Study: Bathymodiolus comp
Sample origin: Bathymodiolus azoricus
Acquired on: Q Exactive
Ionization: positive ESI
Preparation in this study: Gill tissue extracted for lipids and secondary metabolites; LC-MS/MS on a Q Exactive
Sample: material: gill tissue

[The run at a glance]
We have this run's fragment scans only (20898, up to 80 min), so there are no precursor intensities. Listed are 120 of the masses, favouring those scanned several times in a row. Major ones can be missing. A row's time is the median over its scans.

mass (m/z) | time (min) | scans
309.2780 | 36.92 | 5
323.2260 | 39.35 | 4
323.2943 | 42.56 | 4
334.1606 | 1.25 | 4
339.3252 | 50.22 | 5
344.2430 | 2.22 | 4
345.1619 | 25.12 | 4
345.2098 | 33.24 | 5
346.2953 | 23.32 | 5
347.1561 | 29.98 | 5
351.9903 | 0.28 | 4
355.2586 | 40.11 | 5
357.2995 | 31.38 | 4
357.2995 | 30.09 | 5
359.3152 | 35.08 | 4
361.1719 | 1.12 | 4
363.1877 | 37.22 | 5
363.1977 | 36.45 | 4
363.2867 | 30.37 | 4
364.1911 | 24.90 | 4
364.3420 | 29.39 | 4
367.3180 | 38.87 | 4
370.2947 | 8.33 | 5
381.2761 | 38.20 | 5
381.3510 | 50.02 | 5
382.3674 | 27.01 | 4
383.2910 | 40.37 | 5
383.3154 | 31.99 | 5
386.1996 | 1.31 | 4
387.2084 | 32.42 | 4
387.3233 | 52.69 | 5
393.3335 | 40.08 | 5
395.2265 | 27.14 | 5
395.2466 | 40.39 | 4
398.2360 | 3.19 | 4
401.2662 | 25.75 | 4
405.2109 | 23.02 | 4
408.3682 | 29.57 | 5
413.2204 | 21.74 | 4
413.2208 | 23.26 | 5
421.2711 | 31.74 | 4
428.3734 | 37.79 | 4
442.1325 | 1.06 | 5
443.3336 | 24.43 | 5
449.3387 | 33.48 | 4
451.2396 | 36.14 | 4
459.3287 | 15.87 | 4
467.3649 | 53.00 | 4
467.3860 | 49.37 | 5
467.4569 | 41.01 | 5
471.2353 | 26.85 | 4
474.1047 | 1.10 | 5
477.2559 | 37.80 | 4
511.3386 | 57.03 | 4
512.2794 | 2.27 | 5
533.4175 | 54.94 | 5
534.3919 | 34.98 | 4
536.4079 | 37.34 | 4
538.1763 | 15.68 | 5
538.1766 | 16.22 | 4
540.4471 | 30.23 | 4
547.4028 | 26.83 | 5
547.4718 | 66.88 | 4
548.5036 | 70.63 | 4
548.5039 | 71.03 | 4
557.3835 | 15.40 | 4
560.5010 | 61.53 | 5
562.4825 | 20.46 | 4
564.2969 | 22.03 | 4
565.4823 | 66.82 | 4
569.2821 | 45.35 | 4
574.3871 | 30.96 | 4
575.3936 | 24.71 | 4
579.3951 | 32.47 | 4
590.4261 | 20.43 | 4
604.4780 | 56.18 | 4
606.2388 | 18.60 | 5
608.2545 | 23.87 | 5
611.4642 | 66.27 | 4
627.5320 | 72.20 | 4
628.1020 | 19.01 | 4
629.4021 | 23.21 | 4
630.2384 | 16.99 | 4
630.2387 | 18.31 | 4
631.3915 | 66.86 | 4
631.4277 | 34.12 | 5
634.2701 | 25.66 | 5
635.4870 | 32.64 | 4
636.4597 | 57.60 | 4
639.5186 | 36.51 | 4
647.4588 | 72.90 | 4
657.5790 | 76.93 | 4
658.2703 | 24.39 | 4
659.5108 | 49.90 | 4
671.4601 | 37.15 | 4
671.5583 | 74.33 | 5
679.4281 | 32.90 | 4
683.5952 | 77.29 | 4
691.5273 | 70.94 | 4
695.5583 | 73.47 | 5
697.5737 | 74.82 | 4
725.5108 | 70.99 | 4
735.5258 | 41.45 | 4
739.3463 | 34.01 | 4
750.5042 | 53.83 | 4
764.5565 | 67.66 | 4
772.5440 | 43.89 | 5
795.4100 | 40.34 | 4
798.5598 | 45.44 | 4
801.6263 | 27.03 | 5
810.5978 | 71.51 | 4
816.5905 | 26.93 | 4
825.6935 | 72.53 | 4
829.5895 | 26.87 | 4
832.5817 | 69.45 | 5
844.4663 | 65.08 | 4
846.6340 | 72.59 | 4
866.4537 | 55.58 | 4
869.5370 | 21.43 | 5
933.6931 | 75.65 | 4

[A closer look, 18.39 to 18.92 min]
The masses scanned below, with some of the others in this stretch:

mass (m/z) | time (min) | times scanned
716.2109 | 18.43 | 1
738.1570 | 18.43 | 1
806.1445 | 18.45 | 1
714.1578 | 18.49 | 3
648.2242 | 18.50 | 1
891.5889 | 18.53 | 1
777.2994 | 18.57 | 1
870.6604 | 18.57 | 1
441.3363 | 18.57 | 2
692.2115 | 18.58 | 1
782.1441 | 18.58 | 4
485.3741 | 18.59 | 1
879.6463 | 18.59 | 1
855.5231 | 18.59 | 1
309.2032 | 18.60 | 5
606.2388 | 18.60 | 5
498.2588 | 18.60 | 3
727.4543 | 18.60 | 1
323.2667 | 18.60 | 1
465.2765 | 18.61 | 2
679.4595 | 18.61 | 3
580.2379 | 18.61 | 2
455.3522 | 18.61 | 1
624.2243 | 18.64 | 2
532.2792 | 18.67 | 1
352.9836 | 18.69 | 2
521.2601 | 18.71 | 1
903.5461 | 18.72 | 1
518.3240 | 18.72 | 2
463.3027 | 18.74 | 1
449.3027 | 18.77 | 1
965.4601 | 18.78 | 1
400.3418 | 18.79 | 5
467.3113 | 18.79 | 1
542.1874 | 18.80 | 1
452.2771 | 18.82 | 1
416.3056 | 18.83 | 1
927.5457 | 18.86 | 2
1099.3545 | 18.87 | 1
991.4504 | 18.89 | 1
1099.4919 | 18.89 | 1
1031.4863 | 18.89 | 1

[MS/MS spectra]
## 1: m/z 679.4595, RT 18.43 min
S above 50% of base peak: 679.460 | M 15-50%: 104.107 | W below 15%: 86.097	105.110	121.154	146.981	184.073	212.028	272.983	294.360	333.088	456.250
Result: Tentative composition C33H68NaO12+. Another ion of the same compound would help confirm this.

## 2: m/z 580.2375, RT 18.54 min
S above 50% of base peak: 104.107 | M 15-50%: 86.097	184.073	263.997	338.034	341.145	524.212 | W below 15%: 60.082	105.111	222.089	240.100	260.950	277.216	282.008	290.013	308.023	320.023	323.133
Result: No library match. Candidate ion formulas, none certain: C32H40NO5P2+, score 0.40. By mass alone: 104.107 C5H14NO+, 86.097 C5H12N+, 60.082 C3H10N+. Commonly read as 104.107 (choline), though other structures fit.

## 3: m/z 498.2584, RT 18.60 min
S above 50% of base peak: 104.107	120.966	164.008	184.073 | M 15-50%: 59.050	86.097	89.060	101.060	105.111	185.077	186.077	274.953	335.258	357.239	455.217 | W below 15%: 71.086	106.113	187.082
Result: The ion is C23H42NNaO7P+. Confidence 0.97.
Peaks:
- m/z 59.050 C3H7O+
- m/z 71.086 C5H11+
- m/z 86.097 C5H12N+
- m/z 89.060 C4H9O2+
- m/z 101.060 C5H9O2+
- m/z 104.107 C5H14NO+
- m/z 164.008 C2H8NNaO4P+
- m/z 186.077 C8H12NO4+
- m/z 455.217 C21H37NaO7P+ (C2H5N lost)

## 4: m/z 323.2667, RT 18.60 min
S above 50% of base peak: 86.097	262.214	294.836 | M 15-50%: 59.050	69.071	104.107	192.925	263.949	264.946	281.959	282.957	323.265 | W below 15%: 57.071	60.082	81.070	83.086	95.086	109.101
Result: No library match. Formula: undetermined. By mass alone: 109.101 C8H13+, 104.107 C5H14NO+, 95.086 C7H11+, 86.097 C5H12N+, 83.086 C6H11+, 81.070 C6H9+, 69.071 C5H9+, 60.082 C3H10N+, 59.050 C3H7O+. Commonly read as 104.107 (choline), 86.097 (leucine or isoleucine immonium), though other structures fit.

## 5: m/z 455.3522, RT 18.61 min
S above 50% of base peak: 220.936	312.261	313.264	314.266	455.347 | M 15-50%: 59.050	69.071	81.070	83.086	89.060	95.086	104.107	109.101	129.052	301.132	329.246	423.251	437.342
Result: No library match. Formula: undetermined. Neutral losses: H2O to 437.342. By mass alone: 109.101 C8H13+, 104.107 C5H14NO+, 95.086 C7H11+, 89.060 C4H9O2+, 83.086 C6H11+, 81.070 C6H9+, 69.071 C5H9+, 59.050 C3H7O+. Commonly read as 104.107 (choline), 89.060 (polyethylene glycol unit), though other structures fit.

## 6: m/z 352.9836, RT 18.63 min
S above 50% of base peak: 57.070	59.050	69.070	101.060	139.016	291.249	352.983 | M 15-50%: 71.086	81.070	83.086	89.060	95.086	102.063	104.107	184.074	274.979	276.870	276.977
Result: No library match. Formula: undetermined. By mass alone: 104.107 C5H14NO+, 101.060 C5H9O2+, 95.086 C7H11+, 89.060 C4H9O2+, 83.086 C6H11+, 81.070 C6H9+, 71.086 C5H11+, 69.070 C5H9+, 59.050 C3H7O+, 57.070 C4H9+. Commonly read as 104.107 (choline), 89.060 (polyethylene glycol unit), though other structures fit.

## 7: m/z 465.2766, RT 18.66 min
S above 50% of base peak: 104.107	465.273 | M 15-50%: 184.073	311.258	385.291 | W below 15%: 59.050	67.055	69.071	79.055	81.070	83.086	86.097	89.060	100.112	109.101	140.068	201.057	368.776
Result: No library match. Formula: undetermined. By mass alone: 104.107 C5H14NO+, 100.112 C6H14N+, 89.060 C4H9O2+, 86.097 C5H12N+, 83.086 C6H11+, 81.070 C6H9+, 79.055 C6H7+, 69.071 C5H9+, 67.055 C5H7+, 59.050 C3H7O+. Commonly read as 104.107 (choline), though other structures fit.

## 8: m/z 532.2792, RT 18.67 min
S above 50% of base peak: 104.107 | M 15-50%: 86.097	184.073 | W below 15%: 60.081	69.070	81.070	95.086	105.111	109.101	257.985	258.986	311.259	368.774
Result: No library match. Candidate ion formulas, none certain: C22H48NO9P2+, score 0.23. By mass alone: 104.107 C5H14NO+, 86.097 C5H12N+. Commonly read as 104.107 (choline), though other structures fit.

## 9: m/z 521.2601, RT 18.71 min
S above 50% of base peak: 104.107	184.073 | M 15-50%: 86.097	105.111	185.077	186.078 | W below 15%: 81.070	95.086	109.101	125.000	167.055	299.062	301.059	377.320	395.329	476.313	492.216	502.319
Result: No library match. Formula: undetermined. By mass alone: 109.101 C8H13+, 104.107 C5H14NO+, 95.086 C7H11+, 86.097 C5H12N+, 81.070 C6H9+. Commonly read as 104.107 (choline), though other structures fit.

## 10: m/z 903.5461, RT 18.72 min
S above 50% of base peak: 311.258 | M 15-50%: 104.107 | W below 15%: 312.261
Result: Probably LPE 16:1, C21H42NO7P, as [2M+H]+. Another ion of the same compound would help confirm this. Confidence 0.86.
Peaks:
- m/z 104.107 C5H14NO+
- m/z 311.258 C19H35O3+

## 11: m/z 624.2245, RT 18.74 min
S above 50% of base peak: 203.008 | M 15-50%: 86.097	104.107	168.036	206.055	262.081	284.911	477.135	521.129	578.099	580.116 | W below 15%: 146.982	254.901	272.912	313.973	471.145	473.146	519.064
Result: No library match. Formula: undetermined. By mass alone: 104.107 C5H14NO+, 86.097 C5H12N+. Commonly read as 104.107 (choline), though other structures fit.

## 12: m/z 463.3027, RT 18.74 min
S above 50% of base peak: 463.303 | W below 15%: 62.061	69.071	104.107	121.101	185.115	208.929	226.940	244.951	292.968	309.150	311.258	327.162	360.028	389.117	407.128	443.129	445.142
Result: The ion is C25H44NaO6+. Another ion of the same compound would help confirm this.

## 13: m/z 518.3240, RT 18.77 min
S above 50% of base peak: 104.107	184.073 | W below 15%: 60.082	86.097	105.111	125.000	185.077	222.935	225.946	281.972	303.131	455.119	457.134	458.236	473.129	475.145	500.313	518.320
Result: LPC 18:3, C26H48NO7P, [M+H]+; lysophosphatidylcholine by its class-specific fragments.
Peaks:
- m/z 86.097 C5H12N+
- m/z 104.107 C5H14NO+
- m/z 184.073 C5H15NO4P+
- m/z 518.320 precursor

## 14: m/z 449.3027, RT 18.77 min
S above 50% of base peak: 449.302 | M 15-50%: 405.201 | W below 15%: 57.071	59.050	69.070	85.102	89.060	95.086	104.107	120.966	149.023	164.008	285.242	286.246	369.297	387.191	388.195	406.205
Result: Tentative composition C28H42NaO3+. Another ion of the same compound would help confirm this.

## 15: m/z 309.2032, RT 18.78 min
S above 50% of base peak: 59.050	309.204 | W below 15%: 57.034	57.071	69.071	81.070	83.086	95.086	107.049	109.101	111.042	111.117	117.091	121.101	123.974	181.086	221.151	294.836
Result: [M+Na]+ of C16H30O4; best candidate, uncertain: 2,2,4-Trimethyl-1,3-pentadienol diisobutyrate, CC(C)C(=O)OCC(C)(C)C(OC(=O)C(C)C)C(C)C. Confidence 0.51.
Peaks:
- m/z 57.034 C3H5O+
- m/z 57.071 C4H9+
- m/z 59.050 C3H7O+
- m/z 69.071 C5H9+
- m/z 95.086 C7H11+
- m/z 111.042 C4H8NaO2+ (C12H22O2 lost)
- m/z 111.117 C8H15+ (C8H15NaO4 lost)
- m/z 117.091 C6H13O2+ (C10H17NaO2 lost)
- m/z 121.101 C9H13+
- m/z 221.151 C12H22NaO2+ (C4H8O2 lost)
- m/z 309.204 precursor
Possible structures for C16H30O4 [M+Na]+ (probability):
- 2,2,4-Trimethyl-1,3-pentadienol diisobutyrate, CC(C)C(=O)OCC(C)(C)C(OC(=O)C(C)C)C(C)C 51%
- none of these 49%

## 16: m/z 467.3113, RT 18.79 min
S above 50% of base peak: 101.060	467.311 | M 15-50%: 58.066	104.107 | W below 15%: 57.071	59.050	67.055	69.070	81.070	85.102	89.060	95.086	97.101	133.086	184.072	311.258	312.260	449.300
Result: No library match. Candidate ion formulas, none certain: C25H43N2O6+, score 0.80. If right, neutral C25H42N2O6, [M+H]+. Assuming C25H43N2O6+: peaks explained: 311.258 C19H35O3+, 104.107 C5H14NO+, 101.060 C5H9O2+, 97.101 C7H13+, 95.086 C7H11+, 85.102 C6H13+, 81.070 C6H9+, 69.070 C5H9+, 67.055 C5H7+, 59.050 C3H7O+, 58.066 C3H8N+, 57.071 C4H9+.

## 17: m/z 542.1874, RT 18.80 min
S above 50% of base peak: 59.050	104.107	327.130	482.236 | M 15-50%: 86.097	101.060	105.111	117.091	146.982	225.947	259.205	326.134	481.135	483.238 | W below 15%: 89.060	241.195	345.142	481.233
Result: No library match. Formula: undetermined. By mass alone: 117.091 C6H13O2+, 104.107 C5H14NO+, 101.060 C5H9O2+, 89.060 C4H9O2+, 86.097 C5H12N+, 59.050 C3H7O+. Commonly read as 104.107 (choline), 86.097 (leucine or isoleucine immonium), though other structures fit.

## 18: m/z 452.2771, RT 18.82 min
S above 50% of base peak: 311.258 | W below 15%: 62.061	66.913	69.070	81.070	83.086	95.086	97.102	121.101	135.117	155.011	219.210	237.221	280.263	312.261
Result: Fragments are those of a lysophosphatidylethanolamine. Mass fits LPE 16:1, C21H42NO7P, as [M+H]+.
Peaks:
- m/z 62.061 C2H8NO+
- m/z 155.011 C3H8O5P+
- m/z 311.258 C19H35O3+ (C2H8NO4P lost)

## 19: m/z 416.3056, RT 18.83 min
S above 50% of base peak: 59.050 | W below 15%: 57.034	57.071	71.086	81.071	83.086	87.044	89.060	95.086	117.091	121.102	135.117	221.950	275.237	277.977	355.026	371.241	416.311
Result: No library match. Formula: undetermined. By mass alone: 121.102 C9H13+, 117.091 C6H13O2+, 95.086 C7H11+, 89.060 C4H9O2+, 81.071 C6H9+, 59.050 C3H7O+, 57.071 C4H9+, 57.034 C3H5O+.

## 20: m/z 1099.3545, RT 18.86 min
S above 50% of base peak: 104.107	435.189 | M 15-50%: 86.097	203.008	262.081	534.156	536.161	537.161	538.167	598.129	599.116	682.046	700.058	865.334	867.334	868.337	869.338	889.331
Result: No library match. Formula: undetermined. By mass alone: 104.107 C5H14NO+, 86.097 C5H12N+. Commonly read as 104.107 (choline), 86.097 (leucine or isoleucine immonium), though other structures fit.

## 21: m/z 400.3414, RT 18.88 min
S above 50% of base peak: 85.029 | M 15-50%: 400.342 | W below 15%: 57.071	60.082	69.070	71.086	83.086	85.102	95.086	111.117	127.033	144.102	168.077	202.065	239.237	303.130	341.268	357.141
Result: The ion is C23H46NO4+. Confidence 1.00.
Peaks:
- m/z 60.082 C3H10N+
- m/z 69.070 C5H9+
- m/z 71.086 C5H11+
- m/z 85.029 C4H5O2+
- m/z 341.268 C20H37O4+ (C3H9N lost)
- m/z 400.342 precursor

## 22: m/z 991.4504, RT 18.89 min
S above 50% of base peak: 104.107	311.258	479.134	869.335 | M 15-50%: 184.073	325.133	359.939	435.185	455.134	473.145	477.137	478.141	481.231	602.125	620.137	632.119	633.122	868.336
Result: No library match. Formula: undetermined. By mass alone: 104.107 C5H14NO+. Commonly read as 104.107 (choline), though other structures fit.

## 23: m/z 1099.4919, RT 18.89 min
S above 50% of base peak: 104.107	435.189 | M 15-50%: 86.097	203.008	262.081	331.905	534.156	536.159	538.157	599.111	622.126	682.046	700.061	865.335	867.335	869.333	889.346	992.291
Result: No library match. Formula: undetermined. By mass alone: 104.107 C5H14NO+, 86.097 C5H12N+. Commonly read as 104.107 (choline), 86.097 (leucine or isoleucine immonium), though other structures fit.

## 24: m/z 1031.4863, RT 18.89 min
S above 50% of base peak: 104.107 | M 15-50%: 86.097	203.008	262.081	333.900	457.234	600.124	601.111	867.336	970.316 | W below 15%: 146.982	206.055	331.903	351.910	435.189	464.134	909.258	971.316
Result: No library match. Formula: undetermined. By mass alone: 104.107 C5H14NO+, 86.097 C5H12N+. Commonly read as 104.107 (choline), though other structures fit.

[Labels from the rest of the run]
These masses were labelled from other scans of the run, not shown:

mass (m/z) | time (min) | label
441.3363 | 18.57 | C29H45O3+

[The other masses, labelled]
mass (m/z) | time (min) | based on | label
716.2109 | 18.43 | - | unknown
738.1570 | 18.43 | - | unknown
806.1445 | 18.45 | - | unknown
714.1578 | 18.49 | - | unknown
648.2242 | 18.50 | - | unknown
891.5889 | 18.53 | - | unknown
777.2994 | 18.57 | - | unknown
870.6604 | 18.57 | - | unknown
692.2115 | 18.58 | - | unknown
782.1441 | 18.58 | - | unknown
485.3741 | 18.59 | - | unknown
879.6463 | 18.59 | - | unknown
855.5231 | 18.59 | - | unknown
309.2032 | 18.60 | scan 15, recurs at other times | tentatively 2,2,4-Trimethyl-1,3-pentadienol diisobutyrate, C16H30O4 [M+Na]+, usually a lab contaminant (perhaps background, or a peak's tail)
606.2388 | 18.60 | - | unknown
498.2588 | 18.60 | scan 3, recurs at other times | C23H42NNaO7P+ (perhaps background, or a peak's tail)
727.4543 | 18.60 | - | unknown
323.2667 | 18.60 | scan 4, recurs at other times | unknown (perhaps background, or a peak's tail)
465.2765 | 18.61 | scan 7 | unknown
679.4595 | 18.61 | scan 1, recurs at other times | tentatively C33H68NaO12+ (perhaps background, or a peak's tail)
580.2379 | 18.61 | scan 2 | unknown
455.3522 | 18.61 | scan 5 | unknown
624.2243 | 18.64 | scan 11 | unknown
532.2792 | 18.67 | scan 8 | unknown
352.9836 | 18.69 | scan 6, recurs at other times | unknown (perhaps background, or a peak's tail)
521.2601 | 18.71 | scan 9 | unknown
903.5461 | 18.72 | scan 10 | likely LPE 16:1, C21H42NO7P [2M+H]+
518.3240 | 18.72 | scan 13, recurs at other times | LPC 18:3, C26H48NO7P [M+H]+ (perhaps background, or a peak's tail)
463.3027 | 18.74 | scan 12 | probably C25H44NaO6+
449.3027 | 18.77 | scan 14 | tentatively C28H42NaO3+
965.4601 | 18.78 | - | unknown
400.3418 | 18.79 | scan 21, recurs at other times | C23H46NO4+ (perhaps background, or a peak's tail)
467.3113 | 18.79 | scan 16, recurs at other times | unknown (perhaps background, or a peak's tail)
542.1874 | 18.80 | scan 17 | unknown
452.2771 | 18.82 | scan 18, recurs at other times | LPE 16:1, C21H42NO7P [M+H]+ (perhaps background, or a peak's tail)
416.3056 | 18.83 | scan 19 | unknown
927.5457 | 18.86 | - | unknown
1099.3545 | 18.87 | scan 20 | unknown
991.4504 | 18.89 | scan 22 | unknown
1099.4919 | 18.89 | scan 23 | unknown
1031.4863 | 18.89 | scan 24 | unknown